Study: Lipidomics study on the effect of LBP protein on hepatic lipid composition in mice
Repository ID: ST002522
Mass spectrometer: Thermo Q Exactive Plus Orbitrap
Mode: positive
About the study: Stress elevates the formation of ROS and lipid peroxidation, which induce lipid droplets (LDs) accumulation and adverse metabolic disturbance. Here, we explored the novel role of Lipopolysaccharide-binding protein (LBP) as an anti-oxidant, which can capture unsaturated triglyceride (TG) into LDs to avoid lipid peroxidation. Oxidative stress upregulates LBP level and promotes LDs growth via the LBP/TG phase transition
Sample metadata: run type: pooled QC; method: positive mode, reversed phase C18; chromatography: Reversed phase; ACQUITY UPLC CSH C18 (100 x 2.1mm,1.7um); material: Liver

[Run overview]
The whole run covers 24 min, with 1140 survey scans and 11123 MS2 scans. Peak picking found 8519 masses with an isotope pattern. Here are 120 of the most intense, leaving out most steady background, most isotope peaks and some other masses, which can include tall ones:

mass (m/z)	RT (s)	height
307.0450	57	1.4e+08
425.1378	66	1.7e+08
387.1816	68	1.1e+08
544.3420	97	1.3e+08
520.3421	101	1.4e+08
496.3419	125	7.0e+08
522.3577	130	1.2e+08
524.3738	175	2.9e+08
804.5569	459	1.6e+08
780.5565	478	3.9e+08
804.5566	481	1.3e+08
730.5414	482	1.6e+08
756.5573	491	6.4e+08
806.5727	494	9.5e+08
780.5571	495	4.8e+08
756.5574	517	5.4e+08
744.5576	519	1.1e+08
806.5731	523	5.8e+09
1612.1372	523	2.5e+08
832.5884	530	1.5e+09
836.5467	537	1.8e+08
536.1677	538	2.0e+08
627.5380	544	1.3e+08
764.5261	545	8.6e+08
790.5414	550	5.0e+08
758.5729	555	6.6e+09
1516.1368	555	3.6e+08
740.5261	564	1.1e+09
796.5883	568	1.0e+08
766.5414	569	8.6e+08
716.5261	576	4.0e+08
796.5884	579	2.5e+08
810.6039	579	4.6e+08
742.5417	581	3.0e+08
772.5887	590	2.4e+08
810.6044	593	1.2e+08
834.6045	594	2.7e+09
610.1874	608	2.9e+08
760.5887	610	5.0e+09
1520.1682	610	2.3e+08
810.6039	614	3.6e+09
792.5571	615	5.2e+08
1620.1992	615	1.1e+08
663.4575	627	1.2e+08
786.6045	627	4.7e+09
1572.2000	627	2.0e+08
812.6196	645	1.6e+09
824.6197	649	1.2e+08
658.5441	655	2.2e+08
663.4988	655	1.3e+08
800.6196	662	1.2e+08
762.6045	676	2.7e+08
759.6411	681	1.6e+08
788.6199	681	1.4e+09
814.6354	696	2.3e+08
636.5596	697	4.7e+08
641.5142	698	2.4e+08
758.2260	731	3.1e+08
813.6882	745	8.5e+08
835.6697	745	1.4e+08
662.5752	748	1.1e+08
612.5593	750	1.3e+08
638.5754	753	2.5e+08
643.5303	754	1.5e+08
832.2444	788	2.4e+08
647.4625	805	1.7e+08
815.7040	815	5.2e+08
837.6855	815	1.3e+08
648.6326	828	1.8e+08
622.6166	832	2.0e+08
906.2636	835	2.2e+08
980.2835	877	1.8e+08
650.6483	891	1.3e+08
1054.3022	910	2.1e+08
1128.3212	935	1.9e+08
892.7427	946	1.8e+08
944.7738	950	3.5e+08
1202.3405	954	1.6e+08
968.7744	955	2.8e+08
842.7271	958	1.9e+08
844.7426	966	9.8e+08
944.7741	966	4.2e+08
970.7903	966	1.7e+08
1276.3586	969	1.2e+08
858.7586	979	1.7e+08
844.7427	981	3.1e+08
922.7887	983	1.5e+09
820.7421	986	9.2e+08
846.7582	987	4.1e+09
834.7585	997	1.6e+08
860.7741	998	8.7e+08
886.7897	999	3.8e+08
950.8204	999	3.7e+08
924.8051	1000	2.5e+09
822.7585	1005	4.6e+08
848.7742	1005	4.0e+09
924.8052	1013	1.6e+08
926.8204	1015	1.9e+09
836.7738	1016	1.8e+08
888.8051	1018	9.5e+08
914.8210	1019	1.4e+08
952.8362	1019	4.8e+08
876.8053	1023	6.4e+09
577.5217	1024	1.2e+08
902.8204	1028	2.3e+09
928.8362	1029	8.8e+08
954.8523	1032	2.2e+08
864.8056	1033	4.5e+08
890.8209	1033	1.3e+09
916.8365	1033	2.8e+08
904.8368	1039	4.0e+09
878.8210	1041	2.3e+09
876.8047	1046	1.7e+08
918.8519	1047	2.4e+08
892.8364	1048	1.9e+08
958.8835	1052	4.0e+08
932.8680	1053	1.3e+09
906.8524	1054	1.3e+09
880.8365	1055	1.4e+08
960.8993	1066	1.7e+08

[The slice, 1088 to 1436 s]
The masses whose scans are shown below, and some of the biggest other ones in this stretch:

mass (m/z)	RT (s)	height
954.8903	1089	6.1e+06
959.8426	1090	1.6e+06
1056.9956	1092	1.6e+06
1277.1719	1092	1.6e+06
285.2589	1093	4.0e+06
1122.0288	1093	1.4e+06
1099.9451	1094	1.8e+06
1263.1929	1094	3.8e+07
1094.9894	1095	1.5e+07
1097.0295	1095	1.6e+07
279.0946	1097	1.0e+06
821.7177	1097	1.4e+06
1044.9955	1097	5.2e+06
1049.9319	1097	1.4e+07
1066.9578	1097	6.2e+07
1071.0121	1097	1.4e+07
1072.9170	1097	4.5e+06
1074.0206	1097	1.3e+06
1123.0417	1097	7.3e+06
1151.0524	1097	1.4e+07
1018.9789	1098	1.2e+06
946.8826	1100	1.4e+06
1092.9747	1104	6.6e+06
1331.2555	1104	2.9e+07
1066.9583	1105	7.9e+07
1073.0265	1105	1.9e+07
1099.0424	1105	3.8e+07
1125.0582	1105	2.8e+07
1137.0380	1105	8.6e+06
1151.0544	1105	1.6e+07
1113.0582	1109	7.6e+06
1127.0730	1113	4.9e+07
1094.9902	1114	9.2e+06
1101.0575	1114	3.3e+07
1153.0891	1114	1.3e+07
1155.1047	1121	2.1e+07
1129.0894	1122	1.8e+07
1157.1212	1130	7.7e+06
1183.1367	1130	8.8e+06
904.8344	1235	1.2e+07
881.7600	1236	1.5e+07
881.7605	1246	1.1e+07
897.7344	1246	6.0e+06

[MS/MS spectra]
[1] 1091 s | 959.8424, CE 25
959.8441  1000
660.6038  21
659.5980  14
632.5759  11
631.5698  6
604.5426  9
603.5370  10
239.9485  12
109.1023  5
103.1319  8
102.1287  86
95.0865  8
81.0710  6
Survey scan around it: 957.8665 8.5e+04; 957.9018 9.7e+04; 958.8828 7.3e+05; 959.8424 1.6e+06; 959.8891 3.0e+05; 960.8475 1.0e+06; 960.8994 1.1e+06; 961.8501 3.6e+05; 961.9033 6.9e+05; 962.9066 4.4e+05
Fragments with one fitting formula: 109.1023 C8H13+, 102.1287 C6H16N+, 95.0865 C7H11+, 81.0710 C6H9+.

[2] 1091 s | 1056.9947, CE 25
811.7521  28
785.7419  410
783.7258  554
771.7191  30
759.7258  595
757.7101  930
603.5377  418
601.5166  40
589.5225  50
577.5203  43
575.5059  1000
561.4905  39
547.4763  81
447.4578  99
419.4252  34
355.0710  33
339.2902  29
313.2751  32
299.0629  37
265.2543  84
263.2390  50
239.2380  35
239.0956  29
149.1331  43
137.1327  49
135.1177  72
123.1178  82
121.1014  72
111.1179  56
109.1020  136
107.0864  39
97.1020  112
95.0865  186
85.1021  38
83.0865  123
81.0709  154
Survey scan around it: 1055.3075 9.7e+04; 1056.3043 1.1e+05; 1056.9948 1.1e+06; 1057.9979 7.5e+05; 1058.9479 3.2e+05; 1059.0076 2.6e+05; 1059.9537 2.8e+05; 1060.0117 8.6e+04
Best formula C68H126O6 as [M+NH4]+; not identified further.
Peaks: 785.7419 = C52H97O4+; 759.7258 = C50H95O4+; 603.5377 = C39H71O4+; 589.5225 = C38H69O4+; 265.2543 = C18H33O+; 263.2390 = C18H31O+; 149.1331 = C11H17+; 137.1327 = C10H17+; 135.1177 = C10H15+; 123.1178 = C9H15+; 121.1014 = C9H13+; 111.1179 = C8H15+; 109.1020 = C8H13+; 97.1020 = C7H13+; 95.0865 = C7H11+; 83.0865 = C6H11+; 81.0709 = C6H9+

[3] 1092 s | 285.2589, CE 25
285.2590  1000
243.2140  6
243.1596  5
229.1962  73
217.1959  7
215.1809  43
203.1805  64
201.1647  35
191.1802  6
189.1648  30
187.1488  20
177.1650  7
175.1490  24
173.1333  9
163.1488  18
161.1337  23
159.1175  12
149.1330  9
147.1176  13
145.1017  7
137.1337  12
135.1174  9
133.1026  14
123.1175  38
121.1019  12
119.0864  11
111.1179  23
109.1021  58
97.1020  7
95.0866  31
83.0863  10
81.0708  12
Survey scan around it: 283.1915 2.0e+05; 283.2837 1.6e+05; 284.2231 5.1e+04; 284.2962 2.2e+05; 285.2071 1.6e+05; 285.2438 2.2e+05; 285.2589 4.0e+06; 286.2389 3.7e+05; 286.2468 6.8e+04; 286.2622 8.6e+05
Composition C21H33+; not identified further. (p = 1.00). Class: Steroids and steroid derivatives.
Candidates, with the chance of each: 0.43 pregnanediol, CC(O)C1CCC2C3CCC4CC(O)CCC4(C)C3CCC12C as [M+H-2H2O]+; 0.04 5alpha-pregnene-3beta-ol, C=CC1CCC2C3CCC4CC(O)CCC4(C)C3CCC12C as [M+H-H2O]+; 0.53 not listed
Peaks: 285.2590 = precursor; 229.1962 = C17H25+; 215.1809 = C16H23+; 203.1805 = C15H23+; 201.1647 = C15H21+; 191.1802 = C14H23+; 189.1648 = C14H21+; 187.1488 = C14H19+; 177.1650 = C13H21+; 175.1490 = C13H19+; 173.1333 = C13H17+; 163.1488 = C12H19+; 161.1337 = C12H17+; 159.1175 = C12H15+; 149.1330 = C11H17+; 147.1176 = C11H15+; 145.1017 = C11H13+; 137.1337 = C10H17+; 135.1174 = C10H15+; 133.1026 = C10H13+; 123.1175 = C9H15+; 121.1019 = C9H13+; 119.0864 = C9H11+; 111.1179 = C8H15+; 109.1021 = C8H13+; 97.1020 = C7H13+; 95.0866 = C7H11+; 83.0863 = C6H11+; 81.0708 = C6H9+

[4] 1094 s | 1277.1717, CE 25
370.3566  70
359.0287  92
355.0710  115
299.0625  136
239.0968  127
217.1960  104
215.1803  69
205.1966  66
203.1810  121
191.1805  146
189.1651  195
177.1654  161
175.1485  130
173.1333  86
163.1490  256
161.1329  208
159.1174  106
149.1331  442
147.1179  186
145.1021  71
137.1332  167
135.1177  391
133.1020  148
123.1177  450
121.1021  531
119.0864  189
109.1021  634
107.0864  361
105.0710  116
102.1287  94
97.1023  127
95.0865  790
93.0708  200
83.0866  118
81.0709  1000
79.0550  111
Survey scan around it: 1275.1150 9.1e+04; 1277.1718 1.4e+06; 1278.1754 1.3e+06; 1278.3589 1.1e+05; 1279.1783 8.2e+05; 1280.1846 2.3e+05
Fragments with one fitting formula: 173.1333 C13H17+, 163.1490 C12H19+, 149.1331 C11H17+, 147.1179 C11H15+, 145.1021 C11H13+, 137.1332 C10H17+, 135.1177 C10H15+, 133.1020 C10H13+, 123.1177 C9H15+, 121.1021 C9H13+, 119.0864 C9H11+, 109.1021 C8H13+, 107.0864 C8H11+, 105.0710 C8H9+, 102.1287 C6H16N+, 97.1023 C7H13+, 95.0865 C7H11+, 93.0708 C7H9+, 83.0866 C6H11+, 81.0709 C6H9+, 79.0550 C6H7+.

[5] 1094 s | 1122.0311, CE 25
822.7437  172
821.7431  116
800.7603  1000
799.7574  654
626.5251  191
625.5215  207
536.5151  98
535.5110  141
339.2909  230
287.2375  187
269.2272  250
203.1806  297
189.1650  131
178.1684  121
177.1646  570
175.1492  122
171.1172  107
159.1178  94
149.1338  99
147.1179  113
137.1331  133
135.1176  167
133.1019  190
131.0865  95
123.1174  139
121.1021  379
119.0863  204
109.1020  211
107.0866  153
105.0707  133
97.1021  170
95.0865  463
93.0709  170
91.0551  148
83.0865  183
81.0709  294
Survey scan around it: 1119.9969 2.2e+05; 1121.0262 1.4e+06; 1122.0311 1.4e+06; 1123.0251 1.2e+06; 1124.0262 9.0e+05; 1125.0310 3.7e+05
Fragments with one fitting formula: 159.1178 C12H15+, 149.1338 C11H17+, 147.1179 C11H15+, 137.1331 C10H17+, 135.1176 C10H15+, 133.1019 C10H13+, 131.0865 C10H11+, 123.1174 C9H15+, 121.1021 C9H13+, 119.0863 C9H11+, 109.1020 C8H13+, 107.0866 C8H11+, 105.0707 C8H9+, 97.1021 C7H13+, 95.0865 C7H11+, 93.0709 C7H9+, 91.0551 C7H7+, 83.0865 C6H11+, 81.0709 C6H9+.

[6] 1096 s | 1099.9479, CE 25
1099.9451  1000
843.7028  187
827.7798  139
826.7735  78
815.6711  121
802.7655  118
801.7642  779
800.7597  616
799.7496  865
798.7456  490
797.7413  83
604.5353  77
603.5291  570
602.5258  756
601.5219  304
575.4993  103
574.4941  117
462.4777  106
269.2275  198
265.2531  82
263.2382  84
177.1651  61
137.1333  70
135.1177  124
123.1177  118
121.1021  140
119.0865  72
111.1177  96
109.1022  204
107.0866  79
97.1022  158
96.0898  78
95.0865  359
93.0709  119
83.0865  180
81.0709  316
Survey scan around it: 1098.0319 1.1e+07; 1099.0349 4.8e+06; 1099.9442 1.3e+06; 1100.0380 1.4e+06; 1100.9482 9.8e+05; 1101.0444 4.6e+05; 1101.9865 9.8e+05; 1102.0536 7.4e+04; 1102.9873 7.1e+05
Fragments with one fitting formula: 137.1333 C10H17+, 135.1177 C10H15+, 123.1177 C9H15+, 121.1021 C9H13+, 119.0865 C9H11+, 111.1177 C8H15+, 109.1022 C8H13+, 107.0866 C8H11+, 97.1022 C7H13+, 95.0865 C7H11+, 93.0709 C7H9+, 83.0865 C6H11+, 81.0709 C6H9+. The spectrum may be mixed.

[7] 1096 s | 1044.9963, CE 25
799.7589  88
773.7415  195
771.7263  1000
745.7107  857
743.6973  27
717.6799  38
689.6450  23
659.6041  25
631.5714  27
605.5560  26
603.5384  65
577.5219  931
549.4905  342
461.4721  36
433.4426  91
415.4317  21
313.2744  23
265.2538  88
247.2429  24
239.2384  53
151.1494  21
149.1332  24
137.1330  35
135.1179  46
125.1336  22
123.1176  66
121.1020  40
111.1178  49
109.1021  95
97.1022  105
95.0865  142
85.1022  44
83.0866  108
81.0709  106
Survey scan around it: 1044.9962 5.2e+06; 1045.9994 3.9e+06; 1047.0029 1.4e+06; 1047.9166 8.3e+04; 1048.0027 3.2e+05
Best ion formula, uncertain: C67H130NO6+.
Peaks: 799.7589 = C53H99O4+; 773.7415 = C51H97O4+; 771.7263 = C51H95O4+; 745.7107 = C49H93O4+; 603.5384 = C39H71O4+; 577.5219 = C37H69O4+; 433.4426 = C30H57O+; 265.2538 = C18H33O+; 239.2384 = C16H31O+; 135.1179 = C10H15+; 123.1176 = C9H15+; 121.1020 = C9H13+; 111.1178 = C8H15+; 109.1021 = C8H13+; 97.1022 = C7H13+; 95.0865 = C7H11+; 85.1022 = C6H13+; 83.0866 = C6H11+; 81.0709 = C6H9+

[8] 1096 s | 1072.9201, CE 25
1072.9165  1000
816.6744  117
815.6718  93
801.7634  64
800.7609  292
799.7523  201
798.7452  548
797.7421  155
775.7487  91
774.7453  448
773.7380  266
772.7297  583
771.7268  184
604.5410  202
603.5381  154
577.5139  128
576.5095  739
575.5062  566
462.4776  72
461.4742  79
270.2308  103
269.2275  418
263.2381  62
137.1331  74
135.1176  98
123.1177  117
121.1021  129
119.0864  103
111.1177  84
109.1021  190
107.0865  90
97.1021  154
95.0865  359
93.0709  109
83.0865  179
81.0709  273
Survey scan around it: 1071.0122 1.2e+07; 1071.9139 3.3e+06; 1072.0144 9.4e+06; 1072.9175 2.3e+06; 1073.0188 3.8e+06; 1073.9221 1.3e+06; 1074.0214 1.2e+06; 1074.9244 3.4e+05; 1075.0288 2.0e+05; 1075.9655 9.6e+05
Best ion formula, uncertain: C72H120NaO4+. What was isolated is the M+1 isotope of that ion. The spectrum may be mixed.

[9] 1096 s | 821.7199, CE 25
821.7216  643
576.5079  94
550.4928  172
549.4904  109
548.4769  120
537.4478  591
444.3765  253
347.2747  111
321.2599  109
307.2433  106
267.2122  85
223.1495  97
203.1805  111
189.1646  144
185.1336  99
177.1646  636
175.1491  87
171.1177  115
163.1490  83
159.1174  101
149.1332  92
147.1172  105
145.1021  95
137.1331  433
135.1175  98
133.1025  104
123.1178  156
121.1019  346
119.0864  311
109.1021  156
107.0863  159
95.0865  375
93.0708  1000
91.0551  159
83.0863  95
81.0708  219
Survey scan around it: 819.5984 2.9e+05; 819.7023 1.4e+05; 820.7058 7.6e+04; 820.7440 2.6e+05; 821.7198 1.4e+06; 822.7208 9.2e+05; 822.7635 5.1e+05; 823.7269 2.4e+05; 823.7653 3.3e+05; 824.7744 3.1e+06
Fragments with one fitting formula: 171.1177 C13H15+, 163.1490 C12H19+, 149.1332 C11H17+, 145.1021 C11H13+, 137.1331 C10H17+, 135.1175 C10H15+, 133.1025 C10H13+, 123.1178 C9H15+, 121.1019 C9H13+, 119.0864 C9H11+, 109.1021 C8H13+, 107.0863 C8H11+, 95.0865 C7H11+, 93.0708 C7H9+, 91.0551 C7H7+, 83.0863 C6H11+, 81.0708 C6H9+. Possible markers: 91.0551 (benzyl or tropylium).

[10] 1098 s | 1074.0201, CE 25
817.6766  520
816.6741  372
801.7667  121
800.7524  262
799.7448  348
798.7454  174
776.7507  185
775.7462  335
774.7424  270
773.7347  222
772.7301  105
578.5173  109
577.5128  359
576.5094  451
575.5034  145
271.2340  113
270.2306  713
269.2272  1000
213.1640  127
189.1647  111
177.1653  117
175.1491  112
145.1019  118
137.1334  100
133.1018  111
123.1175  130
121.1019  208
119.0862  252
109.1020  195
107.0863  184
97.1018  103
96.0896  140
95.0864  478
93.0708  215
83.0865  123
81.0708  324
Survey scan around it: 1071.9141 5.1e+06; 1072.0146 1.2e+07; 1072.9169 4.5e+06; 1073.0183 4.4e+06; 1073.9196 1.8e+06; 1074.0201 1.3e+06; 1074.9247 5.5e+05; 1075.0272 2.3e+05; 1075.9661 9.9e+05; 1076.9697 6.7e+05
Fragments with one fitting formula: 145.1019 C11H13+, 137.1334 C10H17+, 133.1018 C10H13+, 123.1175 C9H15+, 121.1019 C9H13+, 119.0862 C9H11+, 109.1020 C8H13+, 107.0863 C8H11+, 97.1018 C7H13+, 95.0864 C7H11+, 93.0708 C7H9+, 83.0865 C6H11+, 81.0708 C6H9+. The spectrum may be mixed.

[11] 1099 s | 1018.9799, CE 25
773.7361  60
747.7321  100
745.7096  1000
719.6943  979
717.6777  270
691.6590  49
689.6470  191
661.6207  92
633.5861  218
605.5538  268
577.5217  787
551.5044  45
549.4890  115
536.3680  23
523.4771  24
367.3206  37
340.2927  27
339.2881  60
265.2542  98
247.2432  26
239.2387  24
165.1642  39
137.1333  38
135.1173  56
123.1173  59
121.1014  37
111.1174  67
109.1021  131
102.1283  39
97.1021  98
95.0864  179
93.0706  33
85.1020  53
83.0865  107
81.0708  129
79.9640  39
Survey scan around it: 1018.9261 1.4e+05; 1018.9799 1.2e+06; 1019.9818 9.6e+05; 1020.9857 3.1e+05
triacylglycerol; TG 62:1; C65H124O6; [M+NH4]+.
Peaks: 747.7321 = C49H95O4+; 661.6207 = C43H81O4+; 633.5861 = C41H77O4+; 605.5538 = C39H73O4+; 577.5217 = C37H69O4+; 265.2542 = C18H33O+; 135.1173 = C10H15+; 123.1173 = C9H15+; 111.1174 = C8H15+; 109.1021 = C8H13+; 97.1021 = C7H13+; 95.0864 = C7H11+; 85.1020 = C6H13+; 83.0865 = C6H11+; 81.0708 = C6H9+

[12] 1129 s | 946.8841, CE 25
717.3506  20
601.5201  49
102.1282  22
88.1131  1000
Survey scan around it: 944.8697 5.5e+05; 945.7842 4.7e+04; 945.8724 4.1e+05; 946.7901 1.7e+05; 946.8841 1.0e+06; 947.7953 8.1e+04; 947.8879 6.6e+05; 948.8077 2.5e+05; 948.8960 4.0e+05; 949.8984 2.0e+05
Composition C60H116NO6+; not identified further. (p = 0.92) Class: Glycerolipids.

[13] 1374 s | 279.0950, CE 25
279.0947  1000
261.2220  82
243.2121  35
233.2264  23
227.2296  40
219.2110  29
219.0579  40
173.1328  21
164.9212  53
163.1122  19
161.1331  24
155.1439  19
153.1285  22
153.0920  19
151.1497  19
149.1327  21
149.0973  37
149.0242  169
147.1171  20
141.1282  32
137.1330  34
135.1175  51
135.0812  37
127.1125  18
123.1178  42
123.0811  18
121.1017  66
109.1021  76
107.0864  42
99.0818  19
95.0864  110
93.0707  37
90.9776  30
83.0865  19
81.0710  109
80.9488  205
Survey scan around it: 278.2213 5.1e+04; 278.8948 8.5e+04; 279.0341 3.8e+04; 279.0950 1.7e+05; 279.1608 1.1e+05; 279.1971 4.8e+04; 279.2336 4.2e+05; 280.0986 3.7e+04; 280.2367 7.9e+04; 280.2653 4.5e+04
Fragments with one fitting formula: 127.1125 C8H15O+, 99.0818 C6H11O+, 95.0864 C7H11+, 93.0707 C7H9+, 83.0865 C6H11+, 81.0710 C6H9+. The spectrum may be mixed.

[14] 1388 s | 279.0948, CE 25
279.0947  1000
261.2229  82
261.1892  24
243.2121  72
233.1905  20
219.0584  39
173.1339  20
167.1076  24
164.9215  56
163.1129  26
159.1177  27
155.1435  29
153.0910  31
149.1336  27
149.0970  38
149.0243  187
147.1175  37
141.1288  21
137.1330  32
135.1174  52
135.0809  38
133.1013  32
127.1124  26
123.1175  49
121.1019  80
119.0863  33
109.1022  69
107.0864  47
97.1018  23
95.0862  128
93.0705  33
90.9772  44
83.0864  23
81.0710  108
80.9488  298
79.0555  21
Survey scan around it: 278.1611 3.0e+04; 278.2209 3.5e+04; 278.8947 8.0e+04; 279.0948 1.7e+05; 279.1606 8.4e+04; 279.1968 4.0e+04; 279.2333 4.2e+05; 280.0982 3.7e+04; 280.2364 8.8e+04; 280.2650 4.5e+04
Best ion formula, uncertain: C18H16OP+. This spectrum alone may not be enough to confirm it. The spectrum may be mixed.

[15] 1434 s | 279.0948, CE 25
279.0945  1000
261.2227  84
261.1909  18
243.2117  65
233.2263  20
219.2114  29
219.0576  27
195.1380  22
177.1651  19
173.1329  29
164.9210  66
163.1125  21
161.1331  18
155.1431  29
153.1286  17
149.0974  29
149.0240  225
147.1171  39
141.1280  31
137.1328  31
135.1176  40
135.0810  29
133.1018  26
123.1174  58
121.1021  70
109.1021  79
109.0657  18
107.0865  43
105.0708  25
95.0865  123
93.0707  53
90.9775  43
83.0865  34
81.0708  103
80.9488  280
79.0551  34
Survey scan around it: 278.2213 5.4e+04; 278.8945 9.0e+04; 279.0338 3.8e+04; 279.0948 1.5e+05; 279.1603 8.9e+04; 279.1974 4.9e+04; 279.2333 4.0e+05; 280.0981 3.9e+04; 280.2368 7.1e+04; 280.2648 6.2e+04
Best ion formula, uncertain: C18H16OP+. This spectrum alone may not be enough to confirm it. The spectrum may be mixed.

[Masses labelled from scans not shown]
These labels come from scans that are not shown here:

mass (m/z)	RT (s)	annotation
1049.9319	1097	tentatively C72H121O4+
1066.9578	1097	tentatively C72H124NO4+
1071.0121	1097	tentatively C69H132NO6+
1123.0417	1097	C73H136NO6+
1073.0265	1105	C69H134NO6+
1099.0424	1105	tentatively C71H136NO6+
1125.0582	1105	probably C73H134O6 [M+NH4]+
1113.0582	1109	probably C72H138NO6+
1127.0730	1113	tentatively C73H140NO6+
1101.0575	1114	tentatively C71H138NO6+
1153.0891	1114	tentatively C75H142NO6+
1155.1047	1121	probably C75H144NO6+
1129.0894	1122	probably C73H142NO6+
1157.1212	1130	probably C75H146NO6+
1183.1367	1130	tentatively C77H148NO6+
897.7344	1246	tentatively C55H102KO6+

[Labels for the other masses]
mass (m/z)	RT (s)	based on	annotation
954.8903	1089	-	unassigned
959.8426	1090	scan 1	unassigned
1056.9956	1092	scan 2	probably C68H126O6 [M+NH4]+
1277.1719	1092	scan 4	unassigned
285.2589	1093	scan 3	C21H33+
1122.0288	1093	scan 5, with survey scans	probably an isotope peak of 1121.0245
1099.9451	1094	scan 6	unassigned
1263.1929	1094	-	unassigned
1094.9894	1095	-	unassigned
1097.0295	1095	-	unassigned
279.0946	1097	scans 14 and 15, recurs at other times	tentatively C18H16OP+ (the spectrum may be mixed) (perhaps background, or a peak's tail)
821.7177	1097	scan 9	unassigned
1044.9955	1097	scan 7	tentatively C67H130NO6+
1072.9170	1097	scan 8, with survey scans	probably an isotope peak of 1071.9137
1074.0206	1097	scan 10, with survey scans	probably an isotope peak of 1071.0121
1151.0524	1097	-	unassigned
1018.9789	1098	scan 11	TG 62:1, C65H124O6 [M+NH4]+
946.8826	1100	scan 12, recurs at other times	C60H116NO6+ (perhaps background, or a peak's tail)
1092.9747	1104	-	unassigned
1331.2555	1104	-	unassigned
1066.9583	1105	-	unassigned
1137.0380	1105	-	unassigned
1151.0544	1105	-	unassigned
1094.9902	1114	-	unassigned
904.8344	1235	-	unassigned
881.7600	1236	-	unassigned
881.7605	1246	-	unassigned